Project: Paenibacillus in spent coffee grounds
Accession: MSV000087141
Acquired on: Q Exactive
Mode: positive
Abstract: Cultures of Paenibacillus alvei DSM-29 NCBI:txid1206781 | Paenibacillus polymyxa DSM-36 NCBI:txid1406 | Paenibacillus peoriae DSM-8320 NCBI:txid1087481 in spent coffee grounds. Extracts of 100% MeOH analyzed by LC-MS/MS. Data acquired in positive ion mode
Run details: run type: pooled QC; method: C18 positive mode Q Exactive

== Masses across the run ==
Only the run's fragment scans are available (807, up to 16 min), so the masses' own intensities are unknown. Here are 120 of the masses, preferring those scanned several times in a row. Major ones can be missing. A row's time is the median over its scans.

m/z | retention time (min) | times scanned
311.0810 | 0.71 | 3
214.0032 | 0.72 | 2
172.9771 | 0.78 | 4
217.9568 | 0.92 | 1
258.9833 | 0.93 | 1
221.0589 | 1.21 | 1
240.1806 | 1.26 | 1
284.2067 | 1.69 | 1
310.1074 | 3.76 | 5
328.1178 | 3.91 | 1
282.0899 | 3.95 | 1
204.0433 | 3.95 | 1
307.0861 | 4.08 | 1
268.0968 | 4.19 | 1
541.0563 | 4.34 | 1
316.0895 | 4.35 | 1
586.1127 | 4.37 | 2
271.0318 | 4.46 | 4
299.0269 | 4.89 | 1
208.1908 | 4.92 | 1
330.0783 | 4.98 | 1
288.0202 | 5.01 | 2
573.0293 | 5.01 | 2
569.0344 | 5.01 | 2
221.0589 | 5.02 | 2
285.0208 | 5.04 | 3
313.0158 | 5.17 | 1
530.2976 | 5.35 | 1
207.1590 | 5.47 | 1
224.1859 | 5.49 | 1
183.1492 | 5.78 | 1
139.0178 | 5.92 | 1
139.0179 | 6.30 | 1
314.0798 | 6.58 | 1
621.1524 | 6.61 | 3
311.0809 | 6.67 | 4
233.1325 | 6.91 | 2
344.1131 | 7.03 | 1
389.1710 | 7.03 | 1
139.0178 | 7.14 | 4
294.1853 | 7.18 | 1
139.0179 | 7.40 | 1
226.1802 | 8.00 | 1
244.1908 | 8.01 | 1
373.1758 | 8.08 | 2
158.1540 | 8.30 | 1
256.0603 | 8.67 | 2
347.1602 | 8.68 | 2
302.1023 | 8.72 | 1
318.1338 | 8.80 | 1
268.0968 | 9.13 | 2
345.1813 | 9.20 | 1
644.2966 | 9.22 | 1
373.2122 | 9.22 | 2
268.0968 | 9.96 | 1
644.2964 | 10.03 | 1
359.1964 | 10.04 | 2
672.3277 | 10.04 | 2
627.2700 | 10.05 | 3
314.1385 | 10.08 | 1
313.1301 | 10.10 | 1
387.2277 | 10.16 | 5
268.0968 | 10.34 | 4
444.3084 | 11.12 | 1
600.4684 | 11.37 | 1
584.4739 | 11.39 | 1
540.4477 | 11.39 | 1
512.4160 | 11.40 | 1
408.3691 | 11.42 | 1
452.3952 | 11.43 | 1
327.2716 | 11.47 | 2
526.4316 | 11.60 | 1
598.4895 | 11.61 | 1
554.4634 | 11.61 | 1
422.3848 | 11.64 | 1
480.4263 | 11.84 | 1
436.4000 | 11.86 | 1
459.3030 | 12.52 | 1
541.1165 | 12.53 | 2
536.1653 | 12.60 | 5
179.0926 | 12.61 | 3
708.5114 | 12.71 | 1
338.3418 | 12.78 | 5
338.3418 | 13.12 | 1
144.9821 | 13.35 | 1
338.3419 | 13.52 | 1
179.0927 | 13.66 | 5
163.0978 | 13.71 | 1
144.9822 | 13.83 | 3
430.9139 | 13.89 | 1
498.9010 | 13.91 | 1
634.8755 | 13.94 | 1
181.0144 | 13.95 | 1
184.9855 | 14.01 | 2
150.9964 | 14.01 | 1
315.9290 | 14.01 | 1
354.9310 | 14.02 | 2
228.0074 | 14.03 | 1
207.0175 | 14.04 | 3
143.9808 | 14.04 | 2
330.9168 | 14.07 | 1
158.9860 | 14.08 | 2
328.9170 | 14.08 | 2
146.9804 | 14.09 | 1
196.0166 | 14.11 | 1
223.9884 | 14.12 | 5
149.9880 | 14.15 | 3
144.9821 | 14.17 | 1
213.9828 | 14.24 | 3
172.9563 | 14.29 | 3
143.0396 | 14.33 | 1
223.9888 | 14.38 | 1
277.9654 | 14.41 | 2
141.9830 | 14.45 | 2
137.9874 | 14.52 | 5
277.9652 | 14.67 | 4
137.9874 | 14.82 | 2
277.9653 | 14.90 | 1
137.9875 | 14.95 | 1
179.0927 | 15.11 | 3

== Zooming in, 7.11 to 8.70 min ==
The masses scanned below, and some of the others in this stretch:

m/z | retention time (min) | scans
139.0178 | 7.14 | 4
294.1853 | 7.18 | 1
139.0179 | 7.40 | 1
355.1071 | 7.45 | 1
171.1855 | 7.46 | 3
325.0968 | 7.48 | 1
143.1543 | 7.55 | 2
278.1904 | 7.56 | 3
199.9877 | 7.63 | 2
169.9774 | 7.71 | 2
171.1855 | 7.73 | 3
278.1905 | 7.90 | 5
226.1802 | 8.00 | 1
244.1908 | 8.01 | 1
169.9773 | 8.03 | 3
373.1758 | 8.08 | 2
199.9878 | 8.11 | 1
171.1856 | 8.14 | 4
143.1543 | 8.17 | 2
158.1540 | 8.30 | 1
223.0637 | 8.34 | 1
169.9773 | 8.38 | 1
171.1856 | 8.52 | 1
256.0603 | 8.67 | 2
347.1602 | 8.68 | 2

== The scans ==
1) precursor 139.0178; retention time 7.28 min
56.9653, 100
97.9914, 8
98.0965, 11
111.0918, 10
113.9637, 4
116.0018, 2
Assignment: Likely calcium adduct ion: CaC4H7N2O+. A better scan would help confirm this.

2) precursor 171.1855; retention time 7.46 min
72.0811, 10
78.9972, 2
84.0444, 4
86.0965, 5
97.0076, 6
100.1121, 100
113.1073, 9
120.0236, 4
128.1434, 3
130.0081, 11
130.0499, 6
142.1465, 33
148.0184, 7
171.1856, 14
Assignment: Peaks explained: 113.1073 C6H13N2+, 100.1121 C6H14N+, 72.0811 C4H10N+. C10H23N2+; most likely C10H22N2 as [M+H]+. No structure assigned.

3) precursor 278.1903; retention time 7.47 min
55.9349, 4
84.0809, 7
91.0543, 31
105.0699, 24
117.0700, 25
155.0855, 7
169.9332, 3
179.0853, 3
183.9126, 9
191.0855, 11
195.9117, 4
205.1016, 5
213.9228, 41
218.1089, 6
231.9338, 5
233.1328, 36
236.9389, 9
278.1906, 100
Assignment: Precursor loses C2H7N to 233.1328. Peaks explained: 233.1328 C18H17+, 91.0543 C7H7+. The ion is C20H24N+.

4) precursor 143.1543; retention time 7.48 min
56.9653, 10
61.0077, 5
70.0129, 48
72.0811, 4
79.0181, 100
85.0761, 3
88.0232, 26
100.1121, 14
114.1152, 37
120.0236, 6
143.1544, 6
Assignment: Ion formula probably C8H19N2+. The call may need more than this one scan. Much of the strong signal is not assigned to this ion.

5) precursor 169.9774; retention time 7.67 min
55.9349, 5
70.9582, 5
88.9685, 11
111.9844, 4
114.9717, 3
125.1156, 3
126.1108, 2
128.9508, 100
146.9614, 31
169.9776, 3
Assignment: Likely inorganic or metal-containing ion.

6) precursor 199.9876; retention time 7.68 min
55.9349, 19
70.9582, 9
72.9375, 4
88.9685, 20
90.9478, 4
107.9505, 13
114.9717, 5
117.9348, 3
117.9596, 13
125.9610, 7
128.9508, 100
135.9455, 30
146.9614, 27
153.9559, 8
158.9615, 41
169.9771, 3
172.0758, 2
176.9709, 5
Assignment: Likely inorganic or metal-containing ion.

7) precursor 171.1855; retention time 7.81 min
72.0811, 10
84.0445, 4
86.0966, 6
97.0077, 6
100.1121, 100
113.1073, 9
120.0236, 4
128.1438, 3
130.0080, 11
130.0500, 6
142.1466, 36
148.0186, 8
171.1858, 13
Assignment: Assigned ions: 113.1073 C6H13N2+, 100.1121 C6H14N+, 86.0966 C5H12N+, 72.0811 C4H10N+. C10H23N2+; most likely C10H22N2 as [M+H]+. No structure assigned.

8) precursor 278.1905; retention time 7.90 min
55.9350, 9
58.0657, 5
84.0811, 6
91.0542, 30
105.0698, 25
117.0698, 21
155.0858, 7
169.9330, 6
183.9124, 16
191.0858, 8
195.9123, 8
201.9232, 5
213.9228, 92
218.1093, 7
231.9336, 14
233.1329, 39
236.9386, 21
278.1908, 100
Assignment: Precursor loses C2H7N to 233.1329. Fragment formulas: 233.1329 C18H17+, 191.0858 C15H11+, 155.0858 C12H11+, 117.0698 C9H9+, 105.0698 C8H9+, 91.0542 C7H7+. The ion is C20H24N+.

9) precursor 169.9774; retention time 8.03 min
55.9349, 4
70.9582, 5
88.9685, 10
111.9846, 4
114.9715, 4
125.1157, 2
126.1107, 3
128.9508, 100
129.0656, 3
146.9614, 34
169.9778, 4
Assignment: Likely inorganic or metal-containing ion.

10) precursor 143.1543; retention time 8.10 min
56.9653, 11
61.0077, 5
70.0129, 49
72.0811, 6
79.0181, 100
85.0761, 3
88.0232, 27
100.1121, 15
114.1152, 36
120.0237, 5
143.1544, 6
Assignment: Ion formula probably C8H19N2+. The call may need more than this one scan. Much of the strong signal is not assigned to this ion.

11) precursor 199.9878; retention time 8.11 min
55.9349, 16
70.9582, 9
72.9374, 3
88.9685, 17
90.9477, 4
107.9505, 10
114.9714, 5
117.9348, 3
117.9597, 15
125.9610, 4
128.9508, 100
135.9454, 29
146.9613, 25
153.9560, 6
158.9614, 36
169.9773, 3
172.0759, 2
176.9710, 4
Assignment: Likely inorganic or metal-containing ion.

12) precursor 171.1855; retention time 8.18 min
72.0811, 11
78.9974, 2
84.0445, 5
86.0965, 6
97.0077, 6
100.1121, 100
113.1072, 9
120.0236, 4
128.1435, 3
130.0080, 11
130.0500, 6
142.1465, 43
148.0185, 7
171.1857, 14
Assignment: Peaks explained: 113.1072 C6H13N2+, 100.1121 C6H14N+, 72.0811 C4H10N+. C10H23N2+; most likely C10H22N2 as [M+H]+. No structure assigned.

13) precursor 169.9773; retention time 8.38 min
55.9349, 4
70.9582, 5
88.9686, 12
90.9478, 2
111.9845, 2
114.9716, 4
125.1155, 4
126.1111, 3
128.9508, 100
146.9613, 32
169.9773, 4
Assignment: Likely inorganic or metal-containing ion.

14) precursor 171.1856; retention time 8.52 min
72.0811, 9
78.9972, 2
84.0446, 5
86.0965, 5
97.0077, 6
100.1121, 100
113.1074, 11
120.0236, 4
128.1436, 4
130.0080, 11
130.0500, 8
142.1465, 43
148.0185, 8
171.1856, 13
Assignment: Assigned product ions: 113.1074 C6H13N2+, 100.1121 C6H14N+, 86.0965 C5H12N+, 72.0811 C4H10N+. C10H23N2+; most likely C10H22N2 as [M+H]+. No structure assigned.

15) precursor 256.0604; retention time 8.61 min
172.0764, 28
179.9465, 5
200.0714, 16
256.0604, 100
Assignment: Assigned ions: 200.0714 C12H10NO2+, 172.0764 C11H10NO+. Ion formula probably C14H10NO4+.
Ranked candidates: Cc1cc(=O)oc2c3c(ccc12)OCc1conc1-3 as [M+H]+: 0.08; Nebicapone, O=C(Cc1ccccc1)c1cc(O)c(O)c([N+](=O)[O-])c1 as [M+H-H2O]+: 0.05; 5,7-dihydroxy-3-pyridin-3-ylchromen-2-one, O=c1oc2cc(O)cc(O)c2cc1-c1cccnc1 as [M+H]+: 0.04; 7,8-dihydroxy-3-pyridin-2-ylchromen-2-one, O=c1oc2c(O)c(O)ccc2cc1-c1ccccn1 as [M+H]+: 0.03; something else: 0.80

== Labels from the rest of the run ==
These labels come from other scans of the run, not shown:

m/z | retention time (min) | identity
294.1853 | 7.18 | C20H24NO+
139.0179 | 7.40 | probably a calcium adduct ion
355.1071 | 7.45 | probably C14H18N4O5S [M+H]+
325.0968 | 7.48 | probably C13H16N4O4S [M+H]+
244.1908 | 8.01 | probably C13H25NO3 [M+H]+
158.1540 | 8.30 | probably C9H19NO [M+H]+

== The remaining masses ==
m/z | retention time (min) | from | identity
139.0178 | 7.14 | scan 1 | probably a calcium adduct ion
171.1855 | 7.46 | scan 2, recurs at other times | probably C10H22N2 [M+H]+ (perhaps background, or a peak's tail)
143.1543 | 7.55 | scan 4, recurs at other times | tentatively C8H19N2+ (the spectrum may be mixed) (perhaps background, or a peak's tail)
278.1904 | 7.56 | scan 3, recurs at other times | C20H24N+ (perhaps background, or a peak's tail)
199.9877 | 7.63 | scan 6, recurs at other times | probably an inorganic or metal-containing ion (perhaps background, or a peak's tail)
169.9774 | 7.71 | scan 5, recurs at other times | probably an inorganic or metal-containing ion (perhaps background, or a peak's tail)
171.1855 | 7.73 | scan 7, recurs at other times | probably C10H22N2 [M+H]+ (perhaps background, or a peak's tail)
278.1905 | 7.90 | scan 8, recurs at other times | probably C20H24N+ (perhaps background, or a peak's tail)
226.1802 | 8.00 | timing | probably [M+H-H2O]+ of the molecule that gives 244.1908 (C13H25NO3)
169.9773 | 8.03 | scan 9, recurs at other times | probably an inorganic or metal-containing ion (perhaps background, or a peak's tail)
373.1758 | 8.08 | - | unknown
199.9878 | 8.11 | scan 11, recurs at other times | probably an inorganic or metal-containing ion (perhaps background, or a peak's tail)
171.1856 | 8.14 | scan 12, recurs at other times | probably C10H22N2 [M+H]+ (perhaps background, or a peak's tail)
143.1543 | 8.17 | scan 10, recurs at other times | tentatively C8H19N2+ (the spectrum may be mixed) (perhaps background, or a peak's tail)
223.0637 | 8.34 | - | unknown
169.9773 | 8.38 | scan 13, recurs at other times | probably an inorganic or metal-containing ion (perhaps background, or a peak's tail)
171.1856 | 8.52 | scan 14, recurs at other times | probably C10H22N2 [M+H]+ (perhaps background, or a peak's tail)
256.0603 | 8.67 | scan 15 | tentatively C14H10NO4+
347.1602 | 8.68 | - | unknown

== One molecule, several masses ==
- At 8.01 min, 2 masses probably come from one molecule, C13H25NO3: 244.1908 [M+H]+ and 226.1802 [M+H-H2O]+.